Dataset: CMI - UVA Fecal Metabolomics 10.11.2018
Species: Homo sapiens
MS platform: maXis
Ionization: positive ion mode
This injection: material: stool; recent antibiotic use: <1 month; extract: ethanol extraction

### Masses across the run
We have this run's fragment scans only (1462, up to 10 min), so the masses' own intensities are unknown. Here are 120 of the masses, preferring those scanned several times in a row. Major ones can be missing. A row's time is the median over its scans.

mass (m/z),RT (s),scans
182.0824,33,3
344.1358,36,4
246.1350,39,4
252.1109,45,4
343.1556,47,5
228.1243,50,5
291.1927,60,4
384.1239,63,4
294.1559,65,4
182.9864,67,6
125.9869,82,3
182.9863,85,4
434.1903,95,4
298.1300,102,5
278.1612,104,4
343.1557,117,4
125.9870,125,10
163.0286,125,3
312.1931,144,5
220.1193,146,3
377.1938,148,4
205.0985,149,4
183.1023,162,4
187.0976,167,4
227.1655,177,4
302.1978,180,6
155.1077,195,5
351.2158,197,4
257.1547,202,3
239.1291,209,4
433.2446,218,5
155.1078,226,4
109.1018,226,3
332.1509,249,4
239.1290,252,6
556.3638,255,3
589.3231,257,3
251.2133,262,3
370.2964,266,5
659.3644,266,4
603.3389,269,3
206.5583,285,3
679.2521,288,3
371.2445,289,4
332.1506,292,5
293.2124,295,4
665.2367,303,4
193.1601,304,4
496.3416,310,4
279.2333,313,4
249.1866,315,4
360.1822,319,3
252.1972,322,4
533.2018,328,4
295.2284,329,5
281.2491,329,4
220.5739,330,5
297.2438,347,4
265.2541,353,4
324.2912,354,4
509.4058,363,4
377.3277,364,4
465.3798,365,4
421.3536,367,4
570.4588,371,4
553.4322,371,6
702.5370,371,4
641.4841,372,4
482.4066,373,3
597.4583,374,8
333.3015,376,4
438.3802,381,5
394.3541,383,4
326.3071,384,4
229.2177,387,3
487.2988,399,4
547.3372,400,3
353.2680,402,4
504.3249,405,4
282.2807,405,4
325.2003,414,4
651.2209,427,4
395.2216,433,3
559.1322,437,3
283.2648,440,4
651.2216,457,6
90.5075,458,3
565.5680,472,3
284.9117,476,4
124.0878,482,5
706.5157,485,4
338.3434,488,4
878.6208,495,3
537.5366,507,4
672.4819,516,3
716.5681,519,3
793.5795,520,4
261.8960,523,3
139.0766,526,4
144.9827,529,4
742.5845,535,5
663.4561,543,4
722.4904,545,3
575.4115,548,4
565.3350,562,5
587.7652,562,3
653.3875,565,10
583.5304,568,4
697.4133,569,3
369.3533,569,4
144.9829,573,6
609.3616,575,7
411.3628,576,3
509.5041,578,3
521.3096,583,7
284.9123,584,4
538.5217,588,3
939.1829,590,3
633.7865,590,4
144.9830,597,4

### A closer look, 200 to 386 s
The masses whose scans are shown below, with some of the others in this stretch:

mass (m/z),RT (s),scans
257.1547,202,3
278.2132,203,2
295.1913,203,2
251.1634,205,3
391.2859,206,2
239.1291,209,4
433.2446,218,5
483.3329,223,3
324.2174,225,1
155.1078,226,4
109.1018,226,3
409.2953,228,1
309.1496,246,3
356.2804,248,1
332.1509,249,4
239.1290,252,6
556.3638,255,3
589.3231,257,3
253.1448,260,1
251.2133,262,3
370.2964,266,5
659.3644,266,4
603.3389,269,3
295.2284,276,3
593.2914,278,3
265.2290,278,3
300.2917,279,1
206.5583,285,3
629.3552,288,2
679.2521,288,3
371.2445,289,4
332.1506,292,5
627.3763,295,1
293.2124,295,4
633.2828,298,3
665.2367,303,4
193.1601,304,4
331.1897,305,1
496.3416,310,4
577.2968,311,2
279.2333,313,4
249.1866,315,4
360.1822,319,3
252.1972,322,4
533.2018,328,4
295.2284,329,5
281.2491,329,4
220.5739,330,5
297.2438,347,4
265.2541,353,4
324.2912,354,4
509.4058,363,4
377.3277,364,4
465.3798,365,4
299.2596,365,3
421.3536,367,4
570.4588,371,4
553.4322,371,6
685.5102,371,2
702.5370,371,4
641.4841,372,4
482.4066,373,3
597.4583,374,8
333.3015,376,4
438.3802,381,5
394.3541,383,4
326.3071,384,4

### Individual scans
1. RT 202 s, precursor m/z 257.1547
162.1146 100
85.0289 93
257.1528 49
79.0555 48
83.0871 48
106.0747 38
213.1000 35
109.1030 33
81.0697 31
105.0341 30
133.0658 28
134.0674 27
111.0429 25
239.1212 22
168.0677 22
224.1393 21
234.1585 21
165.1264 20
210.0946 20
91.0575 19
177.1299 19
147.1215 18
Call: Best ion formula, uncertain: C17H21O2+. Some main peaks are unassigned, so the spectrum may be mixed.

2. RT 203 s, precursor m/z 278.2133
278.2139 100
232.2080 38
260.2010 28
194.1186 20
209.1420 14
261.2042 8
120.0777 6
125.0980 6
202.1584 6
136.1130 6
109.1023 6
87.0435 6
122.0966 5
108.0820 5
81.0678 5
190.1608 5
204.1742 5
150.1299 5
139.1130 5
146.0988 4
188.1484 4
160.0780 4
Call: Ion formula C17H28NO2+; adduct and structure open.
Peak assignments:
278.2139 C17H28NO2+ (precursor)
232.2080 C16H26N+ (loss of CH2O2)
209.1420 C12H19NO2+•
194.1186 C11H16NO2+ (loss of C6H12)
190.1608 C13H20N+ (loss of C4H8O2)
139.1130 C9H15O+ (loss of C8H13NO)
136.1130 C9H14N+ (loss of C8H14O2)
122.0966 C8H12N+ (loss of C9H16O2)
109.1023 C8H13+ (loss of C9H15NO2)
108.0820 C7H10N+ (loss of C10H18O2)

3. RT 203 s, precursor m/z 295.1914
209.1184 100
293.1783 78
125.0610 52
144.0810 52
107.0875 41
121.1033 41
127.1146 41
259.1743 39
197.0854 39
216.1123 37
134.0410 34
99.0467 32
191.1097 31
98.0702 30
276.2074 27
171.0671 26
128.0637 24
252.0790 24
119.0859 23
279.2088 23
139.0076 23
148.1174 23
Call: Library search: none. Formula: undetermined. Small ions: 144.0810 C10H10N+, 125.0610 C7H9O2+, 119.0859 C9H11+.

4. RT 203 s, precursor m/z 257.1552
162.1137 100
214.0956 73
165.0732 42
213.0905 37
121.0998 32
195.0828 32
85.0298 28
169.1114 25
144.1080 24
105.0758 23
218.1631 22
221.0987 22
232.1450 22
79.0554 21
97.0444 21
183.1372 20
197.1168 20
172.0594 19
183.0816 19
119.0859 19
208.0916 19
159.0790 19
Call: Best ion formula, uncertain: C17H21O2+. A better scan would help confirm this. Some main peaks are unassigned, so the spectrum may be mixed.

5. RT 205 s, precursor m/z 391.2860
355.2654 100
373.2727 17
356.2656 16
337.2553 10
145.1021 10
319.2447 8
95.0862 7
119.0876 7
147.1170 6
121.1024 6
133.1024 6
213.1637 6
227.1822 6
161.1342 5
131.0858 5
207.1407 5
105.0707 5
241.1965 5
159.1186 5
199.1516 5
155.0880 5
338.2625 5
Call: Ion formula C24H39O4+; adduct and structure open.
Peak assignments:
355.2654 C24H35O2+ (loss of 2 H2O)
337.2553 C24H33O+ (loss of 3 H2O)
319.2447 C24H31+
241.1965 C18H25+ (loss of C6H14O4)
161.1342 C12H17+
159.1186 C12H15+
147.1170 C11H15+
145.1021 C11H13+
133.1024 C10H13+
131.0858 C10H11+
121.1024 C9H13+
105.0707 C8H9+
95.0862 C7H11+

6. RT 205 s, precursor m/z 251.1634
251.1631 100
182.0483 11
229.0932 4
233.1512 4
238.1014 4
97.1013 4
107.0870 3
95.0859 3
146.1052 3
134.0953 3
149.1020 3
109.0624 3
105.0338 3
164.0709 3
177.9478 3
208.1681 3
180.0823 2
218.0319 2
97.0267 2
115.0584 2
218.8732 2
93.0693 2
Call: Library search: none. Formula: undetermined. Small ions: 97.1013 C7H13+, 95.0859 C7H11+.

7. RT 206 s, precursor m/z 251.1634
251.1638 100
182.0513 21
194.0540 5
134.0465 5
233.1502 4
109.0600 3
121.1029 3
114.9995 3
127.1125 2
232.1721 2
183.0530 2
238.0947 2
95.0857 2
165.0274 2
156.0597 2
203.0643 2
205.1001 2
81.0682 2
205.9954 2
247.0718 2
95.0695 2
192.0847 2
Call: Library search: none. Formula: undetermined. Small ions: 127.1125 C8H15O+, 95.0857 C7H11+.

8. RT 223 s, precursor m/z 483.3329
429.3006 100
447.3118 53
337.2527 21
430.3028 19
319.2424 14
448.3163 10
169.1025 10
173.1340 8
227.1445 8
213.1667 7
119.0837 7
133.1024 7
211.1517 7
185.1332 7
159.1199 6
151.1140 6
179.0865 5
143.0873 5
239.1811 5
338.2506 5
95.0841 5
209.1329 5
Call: C27H47O7+; most likely C27H46O7 as [M+H]+. No structure assigned. Likely class: Steroids and steroid derivatives.
Peak assignments:
447.3118 C27H43O5+ (loss of 2 H2O)
429.3006 C27H41O4+ (loss of 3 H2O)
239.1811 C18H23+
227.1445 C16H19O+
209.1329 C16H17+
185.1332 C14H17+
179.0865 C14H11+
173.1340 C13H17+
169.1025 C13H13+
143.0873 C11H11+
133.1024 C10H13+
Possible structures for C27H46O7 [M+H]+ (probability):
CC(CCC(=O)OCC(O)CO)C1CCC2C3C(O)CC4CC(O)CCC4(C)C3CC(O)C12C (in silico), p=0.08
CC(CCC(=O)OC(CO)CO)C1CCC2C3C(O)CC4CC(O)CCC4(C)C3CC(O)C12C (in silico), p=0.05
none of these, p=0.87

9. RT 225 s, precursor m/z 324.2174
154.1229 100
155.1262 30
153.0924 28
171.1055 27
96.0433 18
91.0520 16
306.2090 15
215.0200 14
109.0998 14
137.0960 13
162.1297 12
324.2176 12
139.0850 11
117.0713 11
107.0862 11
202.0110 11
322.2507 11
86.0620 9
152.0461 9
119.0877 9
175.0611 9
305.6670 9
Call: Ion formula C18H30NO4+; adduct and structure open.
Peak assignments:
324.2176 C18H30NO4+ (precursor)
306.2090 C18H28NO3+ (loss of H2O)
171.1055 C12H13N+•
162.1297 C11H16N+ (loss of C7H14O4)
154.1229 C9H16NO+ (loss of C9H14O3)
153.0924 C9H13O2+ (loss of C9H17NO2)
137.0960 C9H13O+ (loss of C9H17NO3)
117.0713 C9H9+
107.0862 C8H11+

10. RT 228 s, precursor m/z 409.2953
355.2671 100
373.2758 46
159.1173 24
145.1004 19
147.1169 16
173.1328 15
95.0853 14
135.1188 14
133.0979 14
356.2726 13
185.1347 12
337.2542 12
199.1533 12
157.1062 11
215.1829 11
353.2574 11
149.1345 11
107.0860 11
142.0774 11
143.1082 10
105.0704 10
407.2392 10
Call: Ion formula C24H41O5+; adduct and structure open.
Peak assignments:
373.2758 C24H37O3+ (loss of 2 H2O)
355.2671 C24H35O2+ (loss of 3 H2O)
337.2542 C24H33O+
173.1328 C13H17+
159.1173 C12H15+
147.1169 C11H15+
143.1082 C8H15O2+
107.0860 C8H11+
105.0704 C8H9+
95.0853 C7H11+

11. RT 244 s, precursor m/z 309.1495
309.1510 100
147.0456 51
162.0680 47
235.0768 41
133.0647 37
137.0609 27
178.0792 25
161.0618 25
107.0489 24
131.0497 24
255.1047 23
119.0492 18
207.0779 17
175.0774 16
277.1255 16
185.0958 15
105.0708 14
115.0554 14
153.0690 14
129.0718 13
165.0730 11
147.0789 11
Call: Ion formula C20H21O3+; adduct and structure open.
Peak assignments:
309.1510 C20H21O3+ (precursor)
235.0768 C16H11O2+ (loss of C4H10O)
178.0792 C14H10+•
175.0774 C11H11O2+ (loss of C9H10O)
162.0680 C10H10O2+•
147.0456 C9H7O2+ (loss of C11H14O)
137.0609 C8H9O2+ (loss of C12H12O)
133.0647 C9H9O+ (loss of C11H12O2)
131.0497 C9H7O+ (loss of C11H14O2)
119.0492 C8H7O+ (loss of C12H14O2)
115.0554 C9H7+ (loss of C11H14O3)
107.0489 C7H7O+
105.0708 C8H9+

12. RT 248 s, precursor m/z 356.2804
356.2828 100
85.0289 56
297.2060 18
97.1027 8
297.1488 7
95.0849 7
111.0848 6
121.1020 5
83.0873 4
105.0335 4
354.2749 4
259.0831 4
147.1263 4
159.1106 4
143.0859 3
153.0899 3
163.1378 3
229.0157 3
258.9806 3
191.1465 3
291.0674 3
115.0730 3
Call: Ion formula C20H38NO4+; adduct and structure open.
Peak assignments:
356.2828 C20H38NO4+ (precursor)
143.0859 C11H11+
121.1020 C9H13+
105.0335 C7H5O+
97.1027 C7H13+
85.0289 C4H5O2+

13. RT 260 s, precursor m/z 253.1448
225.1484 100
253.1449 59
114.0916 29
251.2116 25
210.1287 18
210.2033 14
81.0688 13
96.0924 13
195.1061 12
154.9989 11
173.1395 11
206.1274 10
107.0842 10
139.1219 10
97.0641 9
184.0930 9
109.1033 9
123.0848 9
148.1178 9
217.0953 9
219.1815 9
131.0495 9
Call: Best ion formula, uncertain: C14H21O4+. The call may need more than this one scan.

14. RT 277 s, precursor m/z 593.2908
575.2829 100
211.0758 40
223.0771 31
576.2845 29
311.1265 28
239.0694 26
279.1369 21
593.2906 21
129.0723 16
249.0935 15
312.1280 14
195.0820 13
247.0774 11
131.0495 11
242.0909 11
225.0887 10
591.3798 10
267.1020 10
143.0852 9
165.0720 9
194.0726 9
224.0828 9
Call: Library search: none. Formula: undetermined. Neutral losses: H2O to 575.2829.

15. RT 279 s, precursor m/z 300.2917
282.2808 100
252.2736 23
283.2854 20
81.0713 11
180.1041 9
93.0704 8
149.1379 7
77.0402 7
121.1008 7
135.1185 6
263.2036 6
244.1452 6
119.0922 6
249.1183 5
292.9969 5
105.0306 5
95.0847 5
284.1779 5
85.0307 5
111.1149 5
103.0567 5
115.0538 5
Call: Ion formula C18H38NO2+; adduct and structure open.
Peak assignments:
282.2808 C18H36NO+ (loss of H2O)
135.1185 C10H15+
93.0704 C7H9+
81.0713 C6H9+

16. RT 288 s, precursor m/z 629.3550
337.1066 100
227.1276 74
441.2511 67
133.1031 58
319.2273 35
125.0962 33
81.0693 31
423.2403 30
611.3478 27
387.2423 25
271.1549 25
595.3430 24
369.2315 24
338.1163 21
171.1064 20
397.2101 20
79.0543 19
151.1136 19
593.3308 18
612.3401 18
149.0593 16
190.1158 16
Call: Ion C32H44F3N8O2+; neutral C32H43F3N8O2, RDBE 14; structure open.
Peak assignments:
611.3478 C32H42F3N8O+ (loss of H2O)
593.3308 C32H41F2N7O2+•
441.2511 C22H32F3N4O2+ (loss of C10H12N4)
387.2423 C19H28FN8+
369.2315 C21H29N4O2+
337.1066 C21H15F2O2+
190.1158 C8H14F2N3+
171.1064 C4H13F2N4O+
133.1031 C7H14FO+
79.0543 C6H7+

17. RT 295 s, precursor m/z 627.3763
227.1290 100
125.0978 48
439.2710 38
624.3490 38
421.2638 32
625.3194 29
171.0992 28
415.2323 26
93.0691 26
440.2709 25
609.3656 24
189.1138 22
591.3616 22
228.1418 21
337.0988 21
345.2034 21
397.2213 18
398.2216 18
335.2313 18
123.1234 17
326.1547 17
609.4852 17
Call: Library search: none. Formula: undetermined. Neutral losses: H2O to 609.3656.

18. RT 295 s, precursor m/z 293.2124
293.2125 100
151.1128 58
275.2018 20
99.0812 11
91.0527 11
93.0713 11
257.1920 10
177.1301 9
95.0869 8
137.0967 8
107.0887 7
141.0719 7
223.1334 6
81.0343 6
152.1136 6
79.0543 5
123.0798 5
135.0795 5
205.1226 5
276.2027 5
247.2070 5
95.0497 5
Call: Ion formula C18H29O3+; adduct and structure open.
Peak assignments:
293.2125 C18H29O3+ (precursor)
275.2018 C18H27O2+ (loss of H2O)
257.1920 C18H25O+ (loss of 2 H2O)
247.2070 C17H27O+ (loss of CH2O2)
223.1334 C13H19O3+ (loss of C5H10)
205.1226 C13H17O2+ (loss of C5H12O)
151.1128 C10H15O+ (loss of C8H14O2)
137.0967 C9H13O+ (loss of C9H16O2)
99.0812 C6H11O+ (loss of C12H18O2)
95.0869 C7H11+ (loss of C11H18O3)
95.0497 C6H7O+ (loss of C12H22O2)
93.0713 C7H9+
81.0343 C5H5O+
79.0543 C6H7+

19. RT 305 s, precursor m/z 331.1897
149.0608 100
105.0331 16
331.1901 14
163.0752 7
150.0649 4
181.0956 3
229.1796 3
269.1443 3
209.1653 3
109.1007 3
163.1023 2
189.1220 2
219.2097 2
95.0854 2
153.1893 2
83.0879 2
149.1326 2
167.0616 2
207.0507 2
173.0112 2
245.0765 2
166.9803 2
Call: Ion formula C18H28NaO4+; adduct and structure open. This ion alone may not settle the call.
Peak assignments:
331.1901 C18H28NaO4+ (precursor)
149.0608 C9H9O2+ (loss of C9H19NaO2)

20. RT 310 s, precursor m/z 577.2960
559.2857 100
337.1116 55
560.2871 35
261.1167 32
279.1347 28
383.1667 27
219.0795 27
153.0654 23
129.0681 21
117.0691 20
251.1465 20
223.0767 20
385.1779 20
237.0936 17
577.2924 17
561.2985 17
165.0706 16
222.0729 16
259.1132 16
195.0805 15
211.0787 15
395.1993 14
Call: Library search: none. Formula: undetermined. Neutral losses: H2O to 559.2857.

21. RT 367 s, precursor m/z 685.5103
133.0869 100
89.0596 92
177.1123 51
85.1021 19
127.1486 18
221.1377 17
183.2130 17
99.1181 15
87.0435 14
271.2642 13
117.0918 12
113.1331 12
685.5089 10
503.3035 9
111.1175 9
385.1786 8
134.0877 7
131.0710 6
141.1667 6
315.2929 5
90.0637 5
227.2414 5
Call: Tentatively CCCCCCCCCCCCCOCCOCCOCCOCCOCCOCCOCCOCCOCCOCCOCCO or a related isomer (C35H72O12, [M+H]+).
Peak assignments:
685.5089 C35H73O12+ (precursor)
271.2642 C17H35O2+
177.1123 C8H17O4+
133.0869 C6H13O3+
131.0710 C6H11O3+
127.1486 C9H19+
117.0918 C6H13O2+
113.1331 C8H17+
111.1175 C8H15+
99.1181 C7H15+
89.0596 C4H9O2+
85.1021 C6H13+
Possible structures for C35H72O12 [M+H]+ (probability):
CCCCCCCCCCCCCOCCOCCOCCOCCOCCOCCOCCOCCOCCOCCOCCO, p=0.37
CC(C)CCCCCCCCCCOCCOCCOCCOCCOCCOCCOCCOCCOCCOCCOCCO, p=0.04
none of these, p=0.59

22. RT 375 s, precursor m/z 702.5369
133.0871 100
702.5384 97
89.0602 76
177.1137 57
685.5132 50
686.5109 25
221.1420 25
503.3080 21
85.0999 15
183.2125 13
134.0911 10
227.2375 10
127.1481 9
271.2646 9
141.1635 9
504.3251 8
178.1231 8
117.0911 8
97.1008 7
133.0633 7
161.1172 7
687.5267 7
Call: Elutes with scan 21, and the two masses fit one molecule, C35H72O12, as [M+H]+ there and [M+NH4]+ here. The ion is then C35H76NO12+.
Peak assignments:
702.5384 C35H76NO12+ (precursor)
686.5109 C34H72NO12+ (loss of CH4)
685.5132 C35H73O12+ (loss of NH3)
503.3080 C22H47O12+ (loss of C13H29N)
271.2646 C17H35O2+
227.2375 C15H31O+
221.1420 C13H19NO2+•
183.2125 C13H27+
178.1231 C11H16NO+
177.1137 C8H17O4+
161.1172 C8H17O3+
133.0871 C6H13O3+
127.1481 C9H19+
117.0911 C6H13O2+
97.1008 C7H13+
89.0602 C4H9O2+

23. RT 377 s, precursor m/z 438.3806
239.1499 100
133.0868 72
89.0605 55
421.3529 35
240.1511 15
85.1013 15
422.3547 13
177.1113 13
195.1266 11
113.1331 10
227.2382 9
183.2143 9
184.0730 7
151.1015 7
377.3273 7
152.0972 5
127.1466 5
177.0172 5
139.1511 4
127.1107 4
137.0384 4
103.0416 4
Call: C23H52NO6+; most likely C23H48O6 as [M+NH4]+. No structure assigned.
Peak assignments:
377.3273 C21H45O5+ (loss of C2H7NO)
239.1499 C10H23O6+ (loss of C13H29N)
227.2382 C15H31O+
113.1331 C8H17+
85.1013 C6H13+

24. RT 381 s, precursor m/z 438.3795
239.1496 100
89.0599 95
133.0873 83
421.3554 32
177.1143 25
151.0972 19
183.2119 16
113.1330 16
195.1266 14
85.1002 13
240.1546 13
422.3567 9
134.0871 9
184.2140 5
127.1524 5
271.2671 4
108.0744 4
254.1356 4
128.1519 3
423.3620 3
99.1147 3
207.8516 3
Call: C23H52NO6+; most likely C23H48O6 as [M+NH4]+. No structure assigned. Likely class: Organooxygen compounds.
Peak assignments:
421.3554 C23H49O6+ (loss of NH3)
239.1496 C10H23O6+ (loss of C13H29N)
183.2119 C13H27+
151.0972 C6H15O4+
113.1330 C8H17+

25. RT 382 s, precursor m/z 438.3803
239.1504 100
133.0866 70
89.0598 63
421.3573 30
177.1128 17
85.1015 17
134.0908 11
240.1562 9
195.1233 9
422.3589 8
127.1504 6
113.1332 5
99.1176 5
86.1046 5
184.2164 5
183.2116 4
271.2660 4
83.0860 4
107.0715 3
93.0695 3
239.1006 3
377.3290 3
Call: C23H52NO6+; most likely C23H48O6 as [M+NH4]+. No structure assigned.
Peak assignments:
239.1504 C10H23O6+ (loss of C13H29N)
195.1233 C8H19O5+
183.2116 C13H27+
113.1332 C8H17+
99.1176 C7H15+
85.1015 C6H13+

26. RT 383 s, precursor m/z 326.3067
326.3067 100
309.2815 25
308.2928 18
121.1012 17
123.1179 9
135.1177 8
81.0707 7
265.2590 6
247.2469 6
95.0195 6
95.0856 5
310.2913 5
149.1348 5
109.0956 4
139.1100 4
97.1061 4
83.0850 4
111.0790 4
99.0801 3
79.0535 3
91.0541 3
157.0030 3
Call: Ion formula C20H40NO2+; adduct and structure open.
Peak assignments:
326.3067 C20H40NO2+ (precursor)
309.2815 C20H37O2+ (loss of NH3)
135.1177 C10H15+
123.1179 C9H15+
121.1012 C9H13+
99.0801 C6H11O+
95.0856 C7H11+
91.0541 C7H7+
83.0850 C6H11+
81.0707 C6H9+

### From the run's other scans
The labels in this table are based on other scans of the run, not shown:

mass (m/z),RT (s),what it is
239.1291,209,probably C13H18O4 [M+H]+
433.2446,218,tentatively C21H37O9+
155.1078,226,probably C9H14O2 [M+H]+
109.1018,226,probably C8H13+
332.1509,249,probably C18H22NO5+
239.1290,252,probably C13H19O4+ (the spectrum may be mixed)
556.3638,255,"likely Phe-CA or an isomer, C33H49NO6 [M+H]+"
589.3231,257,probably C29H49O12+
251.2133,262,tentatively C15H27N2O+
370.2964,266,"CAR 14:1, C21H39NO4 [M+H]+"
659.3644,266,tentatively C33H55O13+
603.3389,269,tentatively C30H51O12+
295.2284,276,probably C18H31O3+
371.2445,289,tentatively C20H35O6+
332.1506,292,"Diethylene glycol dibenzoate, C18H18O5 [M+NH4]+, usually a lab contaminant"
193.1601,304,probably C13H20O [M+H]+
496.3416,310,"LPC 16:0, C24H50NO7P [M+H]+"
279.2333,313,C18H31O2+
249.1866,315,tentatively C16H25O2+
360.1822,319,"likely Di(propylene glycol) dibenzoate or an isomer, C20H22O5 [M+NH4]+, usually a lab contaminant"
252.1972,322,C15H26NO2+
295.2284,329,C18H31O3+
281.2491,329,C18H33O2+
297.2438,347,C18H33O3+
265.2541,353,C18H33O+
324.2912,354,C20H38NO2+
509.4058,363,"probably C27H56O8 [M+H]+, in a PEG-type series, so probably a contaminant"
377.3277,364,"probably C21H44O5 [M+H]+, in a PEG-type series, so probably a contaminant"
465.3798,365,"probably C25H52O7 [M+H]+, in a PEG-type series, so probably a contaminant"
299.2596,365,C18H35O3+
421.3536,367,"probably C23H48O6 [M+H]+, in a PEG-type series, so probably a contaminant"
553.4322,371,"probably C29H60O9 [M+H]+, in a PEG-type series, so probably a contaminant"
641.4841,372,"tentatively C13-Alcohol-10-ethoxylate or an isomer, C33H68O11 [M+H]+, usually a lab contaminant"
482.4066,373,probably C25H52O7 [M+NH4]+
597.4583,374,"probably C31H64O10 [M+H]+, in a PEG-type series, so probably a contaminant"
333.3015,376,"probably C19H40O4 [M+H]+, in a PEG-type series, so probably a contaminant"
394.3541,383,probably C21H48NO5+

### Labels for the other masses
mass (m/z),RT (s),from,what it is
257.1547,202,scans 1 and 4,tentatively C17H21O2+ (the spectrum may be mixed)
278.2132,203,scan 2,C17H28NO2+
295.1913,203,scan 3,unassigned
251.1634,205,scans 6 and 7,unassigned
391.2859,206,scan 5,C24H39O4+
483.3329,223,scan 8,probably C27H46O7 [M+H]+
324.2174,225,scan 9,C18H30NO4+
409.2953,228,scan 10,C24H41O5+
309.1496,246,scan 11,C20H21O3+
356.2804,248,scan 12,C20H38NO4+
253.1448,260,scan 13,tentatively C14H21O4+
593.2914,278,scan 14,unassigned
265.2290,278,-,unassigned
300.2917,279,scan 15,C18H38NO2+
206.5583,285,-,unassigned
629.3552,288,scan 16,C32H44F3N8O2+
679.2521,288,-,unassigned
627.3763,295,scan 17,unassigned
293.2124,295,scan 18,C18H29O3+
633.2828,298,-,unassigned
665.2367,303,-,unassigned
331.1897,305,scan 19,probably C18H28NaO4+
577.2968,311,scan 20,unassigned
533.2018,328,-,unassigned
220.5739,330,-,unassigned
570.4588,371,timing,"probably [M+NH4]+ of the molecule that gives 553.4322 (C29H60O9), in a PEG-type series, so probably a contaminant"
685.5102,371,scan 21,"tentatively CCCCCCCCCCCCCOCCOCCOCCOCCOCCOCCOCCOCCOCCOCCOCCO or an isomer, C35H72O12 [M+H]+, usually a lab contaminant"
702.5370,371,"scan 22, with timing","probably [M+NH4]+ of the molecule that gives 685.5102 (C35H72O12), usually a lab contaminant"
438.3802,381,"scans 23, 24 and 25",probably C23H48O6 [M+NH4]+
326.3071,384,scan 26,C20H40NO2+

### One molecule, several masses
- At 371 s, 2 masses probably come from one molecule, C29H60O9, in a PEG-type series, so probably a contaminant: 553.4322 [M+H]+ and 570.4588 [M+NH4]+.
- At 371 s, 2 masses probably come from one molecule, tentatively CCCCCCCCCCCCCOCCOCCOCCOCCOCCOCCOCCOCCOCCOCCOCCO or an isomer (C35H72O12), usually a lab contaminant: 685.5102 [M+H]+ and 702.5370 [M+NH4]+.